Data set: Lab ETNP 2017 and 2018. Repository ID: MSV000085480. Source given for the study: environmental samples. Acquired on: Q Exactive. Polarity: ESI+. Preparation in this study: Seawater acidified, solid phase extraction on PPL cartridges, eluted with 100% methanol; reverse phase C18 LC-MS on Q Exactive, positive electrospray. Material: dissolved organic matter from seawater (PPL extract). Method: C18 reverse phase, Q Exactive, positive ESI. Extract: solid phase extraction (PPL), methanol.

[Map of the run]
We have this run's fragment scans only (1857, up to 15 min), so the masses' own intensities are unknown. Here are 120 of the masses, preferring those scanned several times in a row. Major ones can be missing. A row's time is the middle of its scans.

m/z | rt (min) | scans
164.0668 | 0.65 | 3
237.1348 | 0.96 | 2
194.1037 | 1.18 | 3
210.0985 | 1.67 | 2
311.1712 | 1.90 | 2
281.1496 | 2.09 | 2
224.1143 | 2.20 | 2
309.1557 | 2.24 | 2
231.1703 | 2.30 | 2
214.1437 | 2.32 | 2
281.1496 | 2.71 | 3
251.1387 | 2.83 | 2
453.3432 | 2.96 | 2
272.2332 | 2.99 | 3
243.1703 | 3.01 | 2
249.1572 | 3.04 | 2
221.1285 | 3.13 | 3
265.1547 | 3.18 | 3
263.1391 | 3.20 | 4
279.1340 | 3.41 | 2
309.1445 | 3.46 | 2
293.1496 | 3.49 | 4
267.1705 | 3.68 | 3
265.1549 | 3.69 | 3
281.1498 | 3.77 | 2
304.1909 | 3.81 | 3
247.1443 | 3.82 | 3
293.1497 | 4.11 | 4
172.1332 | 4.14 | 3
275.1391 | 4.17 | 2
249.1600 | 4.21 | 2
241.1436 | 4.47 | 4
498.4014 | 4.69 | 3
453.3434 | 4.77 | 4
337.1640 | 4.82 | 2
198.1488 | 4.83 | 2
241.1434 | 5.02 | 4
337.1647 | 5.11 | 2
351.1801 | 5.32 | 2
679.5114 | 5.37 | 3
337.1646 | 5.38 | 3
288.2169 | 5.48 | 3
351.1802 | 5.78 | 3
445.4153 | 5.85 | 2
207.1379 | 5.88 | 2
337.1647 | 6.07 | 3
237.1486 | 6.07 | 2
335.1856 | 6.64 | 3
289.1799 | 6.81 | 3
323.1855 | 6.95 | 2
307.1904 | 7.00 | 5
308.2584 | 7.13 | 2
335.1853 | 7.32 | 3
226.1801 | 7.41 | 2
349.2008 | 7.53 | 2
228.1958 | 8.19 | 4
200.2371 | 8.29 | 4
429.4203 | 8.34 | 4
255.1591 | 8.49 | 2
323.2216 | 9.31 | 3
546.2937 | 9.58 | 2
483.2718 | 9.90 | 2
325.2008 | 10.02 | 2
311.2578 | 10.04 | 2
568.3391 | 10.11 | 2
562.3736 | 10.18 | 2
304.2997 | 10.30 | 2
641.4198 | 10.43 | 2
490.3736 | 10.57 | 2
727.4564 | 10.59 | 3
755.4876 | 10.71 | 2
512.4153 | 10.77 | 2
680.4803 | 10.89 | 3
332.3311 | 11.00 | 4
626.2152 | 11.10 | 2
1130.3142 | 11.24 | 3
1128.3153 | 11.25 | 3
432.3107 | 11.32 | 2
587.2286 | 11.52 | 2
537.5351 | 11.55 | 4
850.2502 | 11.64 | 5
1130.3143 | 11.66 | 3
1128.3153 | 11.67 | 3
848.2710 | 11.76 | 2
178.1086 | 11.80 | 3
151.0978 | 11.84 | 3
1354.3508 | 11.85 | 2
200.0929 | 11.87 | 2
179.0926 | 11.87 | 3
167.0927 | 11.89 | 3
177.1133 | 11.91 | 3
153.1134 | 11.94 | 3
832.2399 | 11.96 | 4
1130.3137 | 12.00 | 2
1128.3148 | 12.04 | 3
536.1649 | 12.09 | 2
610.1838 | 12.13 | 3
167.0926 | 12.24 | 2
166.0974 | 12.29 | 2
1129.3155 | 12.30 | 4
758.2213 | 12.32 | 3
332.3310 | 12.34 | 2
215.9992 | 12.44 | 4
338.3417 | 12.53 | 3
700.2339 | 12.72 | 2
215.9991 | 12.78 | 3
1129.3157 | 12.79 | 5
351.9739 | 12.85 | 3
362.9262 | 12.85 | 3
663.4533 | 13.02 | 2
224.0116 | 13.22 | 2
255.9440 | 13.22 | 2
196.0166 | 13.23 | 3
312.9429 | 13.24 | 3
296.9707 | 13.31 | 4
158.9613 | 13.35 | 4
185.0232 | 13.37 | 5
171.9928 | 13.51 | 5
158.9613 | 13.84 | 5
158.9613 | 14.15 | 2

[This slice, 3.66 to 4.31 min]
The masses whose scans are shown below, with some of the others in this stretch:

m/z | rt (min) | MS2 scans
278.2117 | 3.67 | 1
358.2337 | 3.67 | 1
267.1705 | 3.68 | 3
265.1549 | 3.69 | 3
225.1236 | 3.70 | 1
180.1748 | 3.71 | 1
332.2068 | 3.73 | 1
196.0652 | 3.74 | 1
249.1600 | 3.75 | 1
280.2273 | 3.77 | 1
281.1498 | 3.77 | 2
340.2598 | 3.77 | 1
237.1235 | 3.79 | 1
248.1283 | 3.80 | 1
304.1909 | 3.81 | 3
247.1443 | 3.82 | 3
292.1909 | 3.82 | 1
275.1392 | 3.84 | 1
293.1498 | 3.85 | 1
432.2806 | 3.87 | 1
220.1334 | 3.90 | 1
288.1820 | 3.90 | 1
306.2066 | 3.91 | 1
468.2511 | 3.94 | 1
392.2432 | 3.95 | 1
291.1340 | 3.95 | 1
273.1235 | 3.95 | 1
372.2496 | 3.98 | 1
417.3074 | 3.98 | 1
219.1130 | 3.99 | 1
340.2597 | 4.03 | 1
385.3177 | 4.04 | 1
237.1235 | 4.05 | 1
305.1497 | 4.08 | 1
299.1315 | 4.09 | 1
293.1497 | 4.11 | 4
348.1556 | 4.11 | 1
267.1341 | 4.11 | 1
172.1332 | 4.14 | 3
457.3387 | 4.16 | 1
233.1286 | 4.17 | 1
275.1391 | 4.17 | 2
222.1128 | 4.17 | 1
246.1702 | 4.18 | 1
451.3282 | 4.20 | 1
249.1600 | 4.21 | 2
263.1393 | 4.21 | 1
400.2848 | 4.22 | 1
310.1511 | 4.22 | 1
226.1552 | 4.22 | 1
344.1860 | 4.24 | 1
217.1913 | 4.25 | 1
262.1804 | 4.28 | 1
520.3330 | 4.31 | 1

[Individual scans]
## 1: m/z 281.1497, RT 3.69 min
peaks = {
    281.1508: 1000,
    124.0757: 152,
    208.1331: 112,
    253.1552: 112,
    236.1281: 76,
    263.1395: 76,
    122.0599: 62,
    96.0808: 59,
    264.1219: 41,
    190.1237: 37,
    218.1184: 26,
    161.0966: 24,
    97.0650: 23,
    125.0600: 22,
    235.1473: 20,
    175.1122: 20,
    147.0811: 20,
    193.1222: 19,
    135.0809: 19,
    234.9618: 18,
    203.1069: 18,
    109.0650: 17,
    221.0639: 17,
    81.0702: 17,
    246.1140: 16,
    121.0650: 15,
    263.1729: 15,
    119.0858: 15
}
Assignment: Composition C14H21N2O4+; not identified further.
Peaks: 81.0702: C6H9+ | 96.0808: C6H10N+ | 97.0650: C6H9O+ | 109.0650: C7H9O+ | 119.0858: C9H11+ | 121.0650: C8H9O+ | 122.0599: C7H8NO+ | 124.0757: C7H10NO+ | 125.0600: C7H9O2+ | 135.0809: C9H11O+ | 147.0811: C10H11O+ | 161.0966: C11H13O+ | 175.1122: C12H15O+ | 193.1222: C12H17O2+ | 203.1069: C13H15O2+ | 208.1331: C12H18NO2+ | 218.1184: C13H16NO2+ | 236.1281: C13H18NO3+ | 253.1552: C13H21N2O3+ | 263.1395: C14H19N2O3+ | 281.1508: C14H21N2O4+ precursor

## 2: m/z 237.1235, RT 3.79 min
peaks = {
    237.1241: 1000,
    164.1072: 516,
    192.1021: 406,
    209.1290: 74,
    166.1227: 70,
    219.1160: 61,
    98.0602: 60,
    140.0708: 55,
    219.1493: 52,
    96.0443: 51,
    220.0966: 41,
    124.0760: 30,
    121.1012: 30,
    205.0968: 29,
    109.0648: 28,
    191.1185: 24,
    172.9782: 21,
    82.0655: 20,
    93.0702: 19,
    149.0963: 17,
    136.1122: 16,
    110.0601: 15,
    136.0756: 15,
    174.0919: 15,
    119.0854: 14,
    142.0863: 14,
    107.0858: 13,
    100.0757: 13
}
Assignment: Composition C12H17N2O3+; not identified further.
Peaks: 96.0443: C5H6NO+ | 98.0602: C5H8NO+ | 109.0648: C7H9O+ | 121.1012: C9H13+ | 124.0760: C7H10NO+ | 140.0708: C7H10NO2+ | 164.1072: C10H14NO+ | 166.1227: C10H16NO+ | 191.1185: C11H15N2O+ | 192.1021: C11H14NO2+ | 205.0968: C11H13N2O2+ | 209.1290: C11H17N2O2+ | 220.0966: C12H14NO3+ | 237.1241: C12H17N2O3+ precursor

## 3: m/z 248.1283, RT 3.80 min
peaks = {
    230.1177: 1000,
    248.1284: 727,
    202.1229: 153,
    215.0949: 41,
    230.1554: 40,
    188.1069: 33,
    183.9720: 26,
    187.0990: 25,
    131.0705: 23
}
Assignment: Composition C14H18NO3+; not identified further.
Peaks: 202.1229: C13H16NO+ | 230.1177: C14H16NO2+ | 248.1284: C14H18NO3+ precursor

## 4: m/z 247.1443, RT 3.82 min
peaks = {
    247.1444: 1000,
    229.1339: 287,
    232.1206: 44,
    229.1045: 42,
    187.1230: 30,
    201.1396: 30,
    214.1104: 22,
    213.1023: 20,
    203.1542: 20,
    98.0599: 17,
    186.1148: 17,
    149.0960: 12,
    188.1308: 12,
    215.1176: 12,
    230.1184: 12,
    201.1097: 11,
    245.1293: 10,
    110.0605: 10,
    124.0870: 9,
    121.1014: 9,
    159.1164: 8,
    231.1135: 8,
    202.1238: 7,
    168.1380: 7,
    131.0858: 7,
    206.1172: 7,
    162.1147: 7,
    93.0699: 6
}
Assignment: Composition C14H19N2O2+; not identified further.
Peaks: 98.0599: C5H8NO+ | 149.0960: C10H13O+ | 187.1230: C12H15N2+ | 201.1396: C13H17N2+ | 203.1542: C13H19N2+ | 213.1023: C13H13N2O+ | 215.1176: C13H15N2O+ | 229.1339: C14H17N2O+ | 230.1184: C14H16NO2+ | 232.1206: C13H16N2O2+• | 247.1444: C14H19N2O2+ precursor

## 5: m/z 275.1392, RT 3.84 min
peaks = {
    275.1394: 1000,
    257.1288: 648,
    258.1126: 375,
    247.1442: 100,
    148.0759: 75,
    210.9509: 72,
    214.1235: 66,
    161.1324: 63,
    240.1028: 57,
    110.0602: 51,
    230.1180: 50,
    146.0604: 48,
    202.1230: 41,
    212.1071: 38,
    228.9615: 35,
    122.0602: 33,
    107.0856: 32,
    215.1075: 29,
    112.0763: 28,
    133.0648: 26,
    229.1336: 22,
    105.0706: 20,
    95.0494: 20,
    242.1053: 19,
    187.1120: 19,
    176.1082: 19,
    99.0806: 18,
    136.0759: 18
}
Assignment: Composition C15H19N2O3+; not identified further.
Peaks: 107.0856: C8H11+ | 110.0602: C6H8NO+ | 112.0763: C6H10NO+ | 122.0602: C7H8NO+ | 146.0604: C9H8NO+ | 148.0759: C9H10NO+ | 161.1324: C12H17+ | 202.1230: C13H16NO+ | 212.1071: C14H14NO+ | 214.1235: C14H16NO+ | 215.1075: C14H15O2+ | 230.1180: C14H16NO2+ | 240.1028: C15H14NO2+ | 247.1442: C14H19N2O2+ | 257.1288: C15H17N2O2+ | 258.1126: C15H16NO3+ | 275.1394: C15H19N2O3+ precursor

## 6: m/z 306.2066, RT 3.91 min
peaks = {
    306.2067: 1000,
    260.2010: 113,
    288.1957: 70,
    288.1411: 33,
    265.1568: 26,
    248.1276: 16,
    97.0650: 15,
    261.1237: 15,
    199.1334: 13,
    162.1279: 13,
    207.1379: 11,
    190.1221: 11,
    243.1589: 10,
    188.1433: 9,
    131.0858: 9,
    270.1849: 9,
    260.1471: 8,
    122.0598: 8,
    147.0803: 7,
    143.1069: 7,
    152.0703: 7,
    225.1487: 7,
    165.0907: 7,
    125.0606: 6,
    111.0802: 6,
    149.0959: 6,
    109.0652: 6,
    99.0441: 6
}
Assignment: Composition C18H28NO3+; not identified further.
Peaks: 97.0650: C6H9O+ | 99.0441: C5H7O2+ | 109.0652: C7H9O+ | 111.0802: C7H11O+ | 122.0598: C7H8NO+ | 125.0606: C7H9O2+ | 131.0858: C10H11+ | 143.1069: C8H15O2+ | 147.0803: C10H11O+ | 149.0959: C10H13O+ | 152.0703: C8H10NO2+ | 162.1279: C11H16N+ | 165.0907: C10H13O2+ | 188.1433: C13H18N+ | 190.1221: C12H16NO+ | 199.1334: C11H19O3+ | 207.1379: C13H19O2+ | 225.1487: C13H21O3+ | 248.1276: C14H18NO3+ | 260.2010: C17H26NO+ | 270.1849: C18H24NO+ | 288.1957: C18H26NO2+ | 306.2067: C18H28NO3+ precursor

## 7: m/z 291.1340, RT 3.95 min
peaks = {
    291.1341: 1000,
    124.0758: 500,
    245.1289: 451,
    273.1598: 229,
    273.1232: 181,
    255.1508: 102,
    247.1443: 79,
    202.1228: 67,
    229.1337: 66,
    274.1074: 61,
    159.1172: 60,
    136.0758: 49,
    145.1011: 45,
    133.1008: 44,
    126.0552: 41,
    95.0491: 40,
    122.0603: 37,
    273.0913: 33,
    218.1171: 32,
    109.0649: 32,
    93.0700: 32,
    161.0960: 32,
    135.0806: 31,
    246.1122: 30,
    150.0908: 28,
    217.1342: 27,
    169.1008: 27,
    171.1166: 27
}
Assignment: Composition C15H19N2O4+; not identified further.
Peaks: 93.0700: C7H9+ | 95.0491: C6H7O+ | 109.0649: C7H9O+ | 122.0603: C7H8NO+ | 124.0758: C7H10NO+ | 126.0552: C6H8NO2+ | 133.1008: C10H13+ | 135.0806: C9H11O+ | 136.0758: C8H10NO+ | 145.1011: C11H13+ | 150.0908: C9H12NO+ | 159.1172: C12H15+ | 161.0960: C11H13O+ | 169.1008: C13H13+ | 171.1166: C13H15+ | 202.1228: C13H16NO+ | 217.1342: C13H17N2O+ | 218.1171: C13H16NO2+ | 229.1337: C14H17N2O+ | 245.1289: C14H17N2O2+ | 246.1122: C14H16NO3+ | 247.1443: C14H19N2O2+ | 273.1232: C15H17N2O3+ | 274.1074: C15H16NO4+ | 291.1341: C15H19N2O4+ precursor

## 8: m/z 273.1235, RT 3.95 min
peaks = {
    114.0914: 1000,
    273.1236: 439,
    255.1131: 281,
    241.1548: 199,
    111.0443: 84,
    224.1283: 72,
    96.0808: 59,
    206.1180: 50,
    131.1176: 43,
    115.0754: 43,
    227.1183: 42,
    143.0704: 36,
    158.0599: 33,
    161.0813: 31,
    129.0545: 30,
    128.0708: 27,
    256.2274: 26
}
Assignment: Composition C15H17N2O3+; not identified further.
Peaks: 96.0808: C6H10N+ | 111.0443: C6H7O2+ | 114.0914: C6H12NO+ | 115.0754: C6H11O2+ | 206.1180: C12H16NO2+ | 227.1183: C14H15N2O+ | 255.1131: C15H15N2O2+ | 273.1236: C15H17N2O3+ precursor

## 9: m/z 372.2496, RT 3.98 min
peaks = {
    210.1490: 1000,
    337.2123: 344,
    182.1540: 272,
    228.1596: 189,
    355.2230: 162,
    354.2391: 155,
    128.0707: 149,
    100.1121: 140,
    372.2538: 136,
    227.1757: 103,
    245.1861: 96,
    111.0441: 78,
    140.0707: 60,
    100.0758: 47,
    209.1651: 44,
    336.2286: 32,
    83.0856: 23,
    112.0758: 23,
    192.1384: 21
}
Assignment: Composition C18H34N3O5+; not identified further. Likely class: Fatty Acyls.
Peaks: 100.0758: C5H10NO+ | 100.1121: C6H14N+ | 111.0441: C6H7O2+ | 128.0707: C6H10NO2+ | 140.0707: C7H10NO2+ | 182.1540: C11H20NO+ | 209.1651: C12H21N2O+ | 210.1490: C12H20NO2+ | 227.1757: C12H23N2O2+ | 228.1596: C12H22NO3+ | 245.1861: C12H25N2O3+ | 337.2123: C18H29N2O4+ | 354.2391: C18H32N3O4+ | 355.2230: C18H31N2O5+ | 372.2538: C18H34N3O5+ precursor

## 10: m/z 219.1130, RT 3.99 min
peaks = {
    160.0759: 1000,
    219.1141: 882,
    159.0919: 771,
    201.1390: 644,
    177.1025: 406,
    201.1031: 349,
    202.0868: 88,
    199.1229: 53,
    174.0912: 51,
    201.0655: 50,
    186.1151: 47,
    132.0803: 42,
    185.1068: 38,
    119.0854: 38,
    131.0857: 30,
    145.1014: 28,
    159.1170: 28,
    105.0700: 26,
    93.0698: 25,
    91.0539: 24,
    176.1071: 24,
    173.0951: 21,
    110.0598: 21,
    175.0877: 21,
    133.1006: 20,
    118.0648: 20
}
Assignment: C12H15N2O2+; most likely C12H14N2O2 as [M+H]+. No structure assigned. Likely class: Indoles and derivatives.
Candidates for C12H14N2O2 [M+H]+, with the chance of each: N-Acetylserotonin, CC(=O)NCCc1c[nH]c2ccc(O)cc12 0.11 | 3a-acetoxyl-1,2,3,3a,8,8a-hexahydropyrrolo-[2,3-b]indol, CC(=O)OC12CCNC1Nc1ccccc12 0.03 | none of these 0.86
Peaks: 132.0803: C9H10N+ | 159.0919: C10H11N2+ | 160.0759: C10H10NO+ | 174.0912: C11H12NO+ | 177.1025: C10H13N2O+ | 201.1031: C12H13N2O+ | 202.0868: C12H12NO2+ | 219.1141: C12H15N2O2+ precursor

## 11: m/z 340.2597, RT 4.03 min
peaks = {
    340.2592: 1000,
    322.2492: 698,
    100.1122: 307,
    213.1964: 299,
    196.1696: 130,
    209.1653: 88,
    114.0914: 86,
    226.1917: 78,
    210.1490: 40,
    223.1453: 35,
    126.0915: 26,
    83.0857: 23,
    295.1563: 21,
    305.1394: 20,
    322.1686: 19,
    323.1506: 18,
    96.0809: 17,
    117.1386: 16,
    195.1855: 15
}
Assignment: Composition C18H34N3O3+; not identified further. Likely class: Lactams.
Peaks: 100.1122: C6H14N+ | 114.0914: C6H12NO+ | 196.1696: C12H22NO+ | 209.1653: C12H21N2O+ | 210.1490: C12H20NO2+ | 213.1964: C12H25N2O+ | 226.1917: C12H24N3O+ | 322.2492: C18H32N3O2+ | 340.2592: C18H34N3O3+ precursor

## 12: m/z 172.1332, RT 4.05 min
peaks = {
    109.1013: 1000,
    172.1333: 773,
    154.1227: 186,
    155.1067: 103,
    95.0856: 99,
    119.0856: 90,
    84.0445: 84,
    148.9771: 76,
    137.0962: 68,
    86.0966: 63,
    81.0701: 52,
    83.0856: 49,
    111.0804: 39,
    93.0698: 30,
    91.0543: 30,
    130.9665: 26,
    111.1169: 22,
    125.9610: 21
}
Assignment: C9H18NO2+; most likely C9H14O2 as [M+NH4]+. No structure assigned.
Peaks: 81.0701: C6H9+ | 83.0856: C6H11+ | 95.0856: C7H11+ | 109.1013: C8H13+ | 119.0856: C9H11+ | 137.0962: C9H13O+ | 154.1227: C9H16NO+ | 155.1067: C9H15O2+ | 172.1333: C9H18NO2+ precursor

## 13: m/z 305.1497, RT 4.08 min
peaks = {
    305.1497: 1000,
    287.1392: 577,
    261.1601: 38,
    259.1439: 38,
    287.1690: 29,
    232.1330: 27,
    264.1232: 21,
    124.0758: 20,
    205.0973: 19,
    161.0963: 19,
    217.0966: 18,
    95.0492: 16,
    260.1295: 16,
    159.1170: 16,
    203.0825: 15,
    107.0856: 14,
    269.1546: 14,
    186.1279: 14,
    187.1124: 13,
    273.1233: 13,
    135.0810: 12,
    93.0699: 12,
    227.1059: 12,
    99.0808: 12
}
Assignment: Best ion formula, uncertain: C16H21N2O4+.
Peaks: 232.1330: C14H18NO2+ | 259.1439: C15H19N2O2+ | 261.1601: C15H21N2O2+ | 287.1392: C16H19N2O3+ | 305.1497: C16H21N2O4+ precursor

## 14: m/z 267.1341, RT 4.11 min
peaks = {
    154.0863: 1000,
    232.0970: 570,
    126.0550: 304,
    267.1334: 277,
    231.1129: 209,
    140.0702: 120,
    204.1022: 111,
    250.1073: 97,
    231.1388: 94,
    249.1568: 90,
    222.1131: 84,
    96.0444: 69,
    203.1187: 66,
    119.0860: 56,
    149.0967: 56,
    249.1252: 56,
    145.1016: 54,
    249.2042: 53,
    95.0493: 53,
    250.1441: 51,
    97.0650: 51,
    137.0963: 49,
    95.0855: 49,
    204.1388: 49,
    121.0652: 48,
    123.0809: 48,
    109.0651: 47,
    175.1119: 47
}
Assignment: Composition C13H19N2O4+; not identified further.
Peaks: 95.0493: C6H7O+ | 95.0855: C7H11+ | 96.0444: C5H6NO+ | 97.0650: C6H9O+ | 109.0651: C7H9O+ | 119.0860: C9H11+ | 121.0652: C8H9O+ | 123.0809: C8H11O+ | 126.0550: C6H8NO2+ | 137.0963: C9H13O+ | 140.0702: C7H10NO2+ | 145.1016: C11H13+ | 149.0967: C10H13O+ | 154.0863: C8H12NO2+ | 175.1119: C12H15O+ | 203.1187: C12H15N2O+ | 204.1022: C12H14NO2+ | 222.1131: C12H16NO3+ | 231.1129: C13H15N2O2+ | 232.0970: C13H14NO3+ | 250.1073: C13H16NO4+ | 267.1334: C13H19N2O4+ precursor

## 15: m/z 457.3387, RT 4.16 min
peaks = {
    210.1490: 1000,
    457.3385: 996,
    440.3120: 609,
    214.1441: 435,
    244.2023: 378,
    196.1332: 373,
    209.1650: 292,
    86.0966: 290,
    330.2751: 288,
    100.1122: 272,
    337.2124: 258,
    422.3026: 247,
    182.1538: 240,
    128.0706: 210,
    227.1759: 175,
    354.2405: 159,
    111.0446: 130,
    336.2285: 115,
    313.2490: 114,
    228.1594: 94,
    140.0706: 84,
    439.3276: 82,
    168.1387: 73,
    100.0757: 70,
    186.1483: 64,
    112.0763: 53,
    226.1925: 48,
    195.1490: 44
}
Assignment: C23H45N4O5+; most likely C23H44N4O5 as [M+H]+. No structure assigned.
Peaks: 86.0966: C5H12N+ | 100.0757: C5H10NO+ | 100.1122: C6H14N+ | 111.0446: C6H7O2+ | 112.0763: C6H10NO+ | 128.0706: C6H10NO2+ | 140.0706: C7H10NO2+ | 168.1387: C10H18NO+ | 182.1538: C11H20NO+ | 186.1483: C10H20NO2+ | 195.1490: C11H19N2O+ | 196.1332: C11H18NO2+ | 209.1650: C12H21N2O+ | 210.1490: C12H20NO2+ | 214.1441: C11H20NO3+ | 227.1759: C12H23N2O2+ | 228.1594: C12H22NO3+ | 244.2023: C12H26N3O2+ | 313.2490: C17H33N2O3+ | 330.2751: C17H36N3O3+ | 422.3026: C23H40N3O4+ | 439.3276: C23H43N4O4+ | 440.3120: C23H42N3O5+ | 457.3385: C23H45N4O5+ precursor

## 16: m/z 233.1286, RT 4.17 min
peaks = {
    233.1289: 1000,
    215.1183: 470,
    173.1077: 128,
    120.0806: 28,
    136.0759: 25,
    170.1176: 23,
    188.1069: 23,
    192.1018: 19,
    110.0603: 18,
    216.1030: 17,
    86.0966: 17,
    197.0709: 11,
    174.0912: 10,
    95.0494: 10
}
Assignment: Composition C13H17N2O2+; not identified further.
Peaks: 120.0806: C8H10N+ | 136.0759: C8H10NO+ | 173.1077: C11H13N2+ | 188.1069: C12H14NO+ | 215.1183: C13H15N2O+ | 233.1289: C13H17N2O2+ precursor

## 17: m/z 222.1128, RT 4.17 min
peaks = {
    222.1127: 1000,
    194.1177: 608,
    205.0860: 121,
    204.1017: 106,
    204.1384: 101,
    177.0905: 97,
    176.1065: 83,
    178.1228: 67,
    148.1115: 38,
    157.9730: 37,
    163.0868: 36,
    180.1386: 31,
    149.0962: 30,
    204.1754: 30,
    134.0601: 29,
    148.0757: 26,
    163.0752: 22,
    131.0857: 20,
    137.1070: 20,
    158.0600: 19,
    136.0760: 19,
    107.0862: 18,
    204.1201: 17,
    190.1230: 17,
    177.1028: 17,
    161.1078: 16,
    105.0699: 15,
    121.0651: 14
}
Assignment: Composition C12H16NO3+; not identified further.
Peaks: 134.0601: C8H8NO+ | 148.0757: C9H10NO+ | 148.1115: C10H14N+ | 149.0962: C10H13O+ | 176.1065: C11H14NO+ | 177.0905: C11H13O2+ | 178.1228: C11H16NO+ | 194.1177: C11H16NO2+ | 204.1017: C12H14NO2+ | 205.0860: C12H13O3+ | 222.1127: C12H16NO3+ precursor

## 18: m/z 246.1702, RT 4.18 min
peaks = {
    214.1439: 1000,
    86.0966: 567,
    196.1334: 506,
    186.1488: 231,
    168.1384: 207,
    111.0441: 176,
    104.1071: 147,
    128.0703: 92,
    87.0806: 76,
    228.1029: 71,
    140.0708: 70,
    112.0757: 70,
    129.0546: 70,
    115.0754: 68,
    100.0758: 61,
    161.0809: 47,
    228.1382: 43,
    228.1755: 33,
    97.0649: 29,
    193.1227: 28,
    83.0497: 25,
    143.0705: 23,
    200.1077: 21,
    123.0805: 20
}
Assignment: Composition C12H24NO4+; not identified further.
Peaks: 86.0966: C5H12N+ | 87.0806: C5H11O+ | 100.0758: C5H10NO+ | 104.1071: C5H14NO+ | 111.0441: C6H7O2+ | 112.0757: C6H10NO+ | 115.0754: C6H11O2+ | 128.0703: C6H10NO2+ | 129.0546: C6H9O3+ | 161.0809: C7H13O4+ | 168.1384: C10H18NO+ | 186.1488: C10H20NO2+ | 196.1334: C11H18NO2+ | 214.1439: C11H20NO3+

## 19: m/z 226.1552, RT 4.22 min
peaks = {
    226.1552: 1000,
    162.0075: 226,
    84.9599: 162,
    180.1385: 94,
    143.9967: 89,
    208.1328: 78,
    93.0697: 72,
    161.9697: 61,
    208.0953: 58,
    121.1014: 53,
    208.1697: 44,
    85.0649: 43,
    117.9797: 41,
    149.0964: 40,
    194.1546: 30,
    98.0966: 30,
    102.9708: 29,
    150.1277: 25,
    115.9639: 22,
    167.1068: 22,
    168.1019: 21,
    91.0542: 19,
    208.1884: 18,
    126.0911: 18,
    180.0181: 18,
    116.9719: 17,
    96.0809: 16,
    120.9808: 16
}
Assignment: Small ions: 168.1019 C9H14NO2+, 167.1068 C10H15O2+, 150.1277 C10H16N+, 149.0964 C10H13O+, 126.0911 C7H12NO+, 121.1014 C9H13+, 98.0966 C6H12N+, 96.0809 C6H10N+, 93.0697 C7H9+, 91.0542 C7H7+, 85.0649 C5H9O+.

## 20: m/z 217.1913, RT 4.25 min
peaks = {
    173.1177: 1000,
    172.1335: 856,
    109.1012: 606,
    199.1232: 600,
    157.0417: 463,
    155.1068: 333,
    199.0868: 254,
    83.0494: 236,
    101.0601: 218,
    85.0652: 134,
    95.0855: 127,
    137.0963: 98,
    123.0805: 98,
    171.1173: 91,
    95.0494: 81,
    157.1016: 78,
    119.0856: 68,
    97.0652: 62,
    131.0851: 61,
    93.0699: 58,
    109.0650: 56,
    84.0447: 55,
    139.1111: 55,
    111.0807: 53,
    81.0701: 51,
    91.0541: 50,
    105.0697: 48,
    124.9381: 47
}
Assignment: Possibly a dimer of the ion at 109.1012. Losses from the precursor: C2H7N to 172.1335. Small ions: 172.1335 C9H18NO2+, 109.1012 C8H13+, 101.0601 C5H9O2+, 95.0855 C7H11+, 85.0652 C5H9O+, 81.0701 C6H9+.

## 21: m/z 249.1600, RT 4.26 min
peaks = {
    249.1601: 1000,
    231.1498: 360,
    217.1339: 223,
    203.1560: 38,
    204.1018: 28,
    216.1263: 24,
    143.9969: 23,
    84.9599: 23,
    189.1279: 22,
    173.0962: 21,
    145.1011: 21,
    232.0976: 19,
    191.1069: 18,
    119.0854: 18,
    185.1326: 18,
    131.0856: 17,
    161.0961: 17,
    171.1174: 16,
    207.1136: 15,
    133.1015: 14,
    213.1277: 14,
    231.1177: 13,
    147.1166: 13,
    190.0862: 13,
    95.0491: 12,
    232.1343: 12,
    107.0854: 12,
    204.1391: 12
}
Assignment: Best ion formula, uncertain: C14H21N2O2+.
Peaks: 119.0854: C9H11+ | 131.0856: C10H11+ | 133.1015: C10H13+ | 145.1011: C11H13+ | 161.0961: C11H13O+ | 171.1174: C13H15+ | 173.0962: C12H13O+ | 189.1279: C13H17O+ | 191.1069: C12H15O2+ | 204.1018: C12H14NO2+ | 207.1136: C11H15N2O2+ | 217.1339: C13H17N2O+ | 231.1498: C14H19N2O+ | 249.1601: C14H21N2O2+ precursor

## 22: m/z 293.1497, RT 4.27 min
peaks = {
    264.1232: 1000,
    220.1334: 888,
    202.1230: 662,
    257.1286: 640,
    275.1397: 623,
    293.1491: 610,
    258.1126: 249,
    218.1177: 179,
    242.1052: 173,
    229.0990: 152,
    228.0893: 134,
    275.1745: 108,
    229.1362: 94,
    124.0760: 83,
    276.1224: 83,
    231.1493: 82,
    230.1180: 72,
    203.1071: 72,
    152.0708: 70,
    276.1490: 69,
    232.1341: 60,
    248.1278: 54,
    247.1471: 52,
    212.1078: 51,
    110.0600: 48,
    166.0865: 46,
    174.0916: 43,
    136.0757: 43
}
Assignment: C15H21N2O4+; most likely C15H20N2O4 as [M+H]+. No structure assigned.
Peaks: 110.0600: C6H8NO+ | 124.0760: C7H10NO+ | 136.0757: C8H10NO+ | 152.0708: C8H10NO2+ | 166.0865: C9H12NO2+ | 174.0916: C11H12NO+ | 202.1230: C13H16NO+ | 203.1071: C13H15O2+ | 212.1078: C14H14NO+ | 218.1177: C13H16NO2+ | 220.1334: C13H18NO2+ | 228.0893: C13H12N2O2+• | 230.1180: C14H16NO2+ | 231.1493: C14H19N2O+ | 232.1341: C14H18NO2+ | 242.1052: C14H14N2O2+• | 248.1278: C14H18NO3+ | 257.1286: C15H17N2O2+ | 258.1126: C15H16NO3+ | 264.1232: C14H18NO4+ | 275.1397: C15H19N2O3+ | 276.1224: C15H18NO4+ | 293.1491: C15H21N2O4+ precursor

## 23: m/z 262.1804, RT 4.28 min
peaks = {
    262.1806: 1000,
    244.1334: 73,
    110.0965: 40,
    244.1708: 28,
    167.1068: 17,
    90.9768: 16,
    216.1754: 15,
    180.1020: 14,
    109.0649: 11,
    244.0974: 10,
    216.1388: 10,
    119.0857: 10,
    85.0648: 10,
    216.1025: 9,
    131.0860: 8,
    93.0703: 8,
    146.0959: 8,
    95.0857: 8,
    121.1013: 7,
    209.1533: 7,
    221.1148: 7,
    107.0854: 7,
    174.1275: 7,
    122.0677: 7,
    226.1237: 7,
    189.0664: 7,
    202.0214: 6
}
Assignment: Composition C16H24NO2+; not identified further.
Peaks: 85.0648: C5H9O+ | 93.0703: C7H9+ | 95.0857: C7H11+ | 107.0854: C8H11+ | 109.0649: C7H9O+ | 110.0965: C7H12N+ | 119.0857: C9H11+ | 121.1013: C9H13+ | 131.0860: C10H11+ | 146.0959: C10H12N+ | 167.1068: C10H15O2+ | 174.1275: C12H16N+ | 180.1020: C10H14NO2+ | 209.1533: C13H21O2+ | 216.1388: C14H18NO+ | 216.1754: C15H22N+ | 262.1806: C16H24NO2+ precursor

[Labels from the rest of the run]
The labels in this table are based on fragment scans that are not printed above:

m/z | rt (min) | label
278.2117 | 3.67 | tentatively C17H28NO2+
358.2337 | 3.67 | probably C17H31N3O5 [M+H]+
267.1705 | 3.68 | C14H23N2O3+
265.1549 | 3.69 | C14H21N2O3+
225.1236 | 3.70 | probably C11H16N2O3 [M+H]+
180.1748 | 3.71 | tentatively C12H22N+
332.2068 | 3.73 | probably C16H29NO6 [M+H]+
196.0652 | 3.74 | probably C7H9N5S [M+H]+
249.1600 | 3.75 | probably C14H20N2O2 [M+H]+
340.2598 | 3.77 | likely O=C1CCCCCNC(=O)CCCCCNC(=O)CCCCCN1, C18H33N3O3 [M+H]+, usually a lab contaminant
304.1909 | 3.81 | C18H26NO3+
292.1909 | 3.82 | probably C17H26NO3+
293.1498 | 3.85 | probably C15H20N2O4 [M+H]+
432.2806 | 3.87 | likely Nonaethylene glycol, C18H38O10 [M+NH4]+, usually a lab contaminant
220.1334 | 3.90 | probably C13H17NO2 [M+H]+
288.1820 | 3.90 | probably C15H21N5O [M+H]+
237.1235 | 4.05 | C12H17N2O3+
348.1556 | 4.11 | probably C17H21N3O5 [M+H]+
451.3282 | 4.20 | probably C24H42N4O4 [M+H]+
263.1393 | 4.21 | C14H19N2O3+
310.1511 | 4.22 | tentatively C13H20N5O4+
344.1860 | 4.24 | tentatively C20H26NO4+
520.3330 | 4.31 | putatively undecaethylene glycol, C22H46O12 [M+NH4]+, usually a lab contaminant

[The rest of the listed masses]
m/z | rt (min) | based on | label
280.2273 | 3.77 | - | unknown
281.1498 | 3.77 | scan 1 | C14H21N2O4+
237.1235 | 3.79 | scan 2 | C12H17N2O3+
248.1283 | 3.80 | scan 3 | C14H18NO3+
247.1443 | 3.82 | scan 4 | C14H19N2O2+
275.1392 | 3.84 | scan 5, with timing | probably [M+H-H2O]+ of the molecule that gives 293.1498 (C15H20N2O4)
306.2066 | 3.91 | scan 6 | C18H28NO3+
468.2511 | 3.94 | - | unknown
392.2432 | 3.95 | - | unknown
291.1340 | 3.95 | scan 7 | C15H19N2O4+
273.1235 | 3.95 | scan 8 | C15H17N2O3+
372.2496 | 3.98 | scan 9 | C18H34N3O5+
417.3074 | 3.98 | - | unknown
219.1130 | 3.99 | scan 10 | probably C12H14N2O2 [M+H]+
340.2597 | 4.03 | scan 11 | C18H34N3O3+
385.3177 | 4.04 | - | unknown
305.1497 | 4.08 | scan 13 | tentatively C16H21N2O4+
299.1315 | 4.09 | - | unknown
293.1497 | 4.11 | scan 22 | probably C15H20N2O4 [M+H]+
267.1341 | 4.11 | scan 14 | C13H19N2O4+
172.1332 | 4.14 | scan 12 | probably C9H14O2 [M+NH4]+
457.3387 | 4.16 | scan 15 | probably C23H44N4O5 [M+H]+
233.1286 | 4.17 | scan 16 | C13H17N2O2+
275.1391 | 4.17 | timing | probably [M+H-H2O]+ of the molecule that gives 293.1497 (C15H20N2O4)
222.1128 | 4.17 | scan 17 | C12H16NO3+
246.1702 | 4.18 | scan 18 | C12H24NO4+
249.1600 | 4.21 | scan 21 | tentatively C14H21N2O2+
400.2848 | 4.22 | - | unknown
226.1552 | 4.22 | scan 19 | unknown
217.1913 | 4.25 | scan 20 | unknown
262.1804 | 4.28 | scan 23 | C16H24NO2+

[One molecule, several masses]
- At 3.85 min, 2 masses probably come from one molecule, C15H20N2O4: 293.1498 [M+H]+ and 275.1392 [M+H-H2O]+.
- At 4.11 min, 2 masses probably come from one molecule, C15H20N2O4: 293.1497 [M+H]+ and 275.1391 [M+H-H2O]+.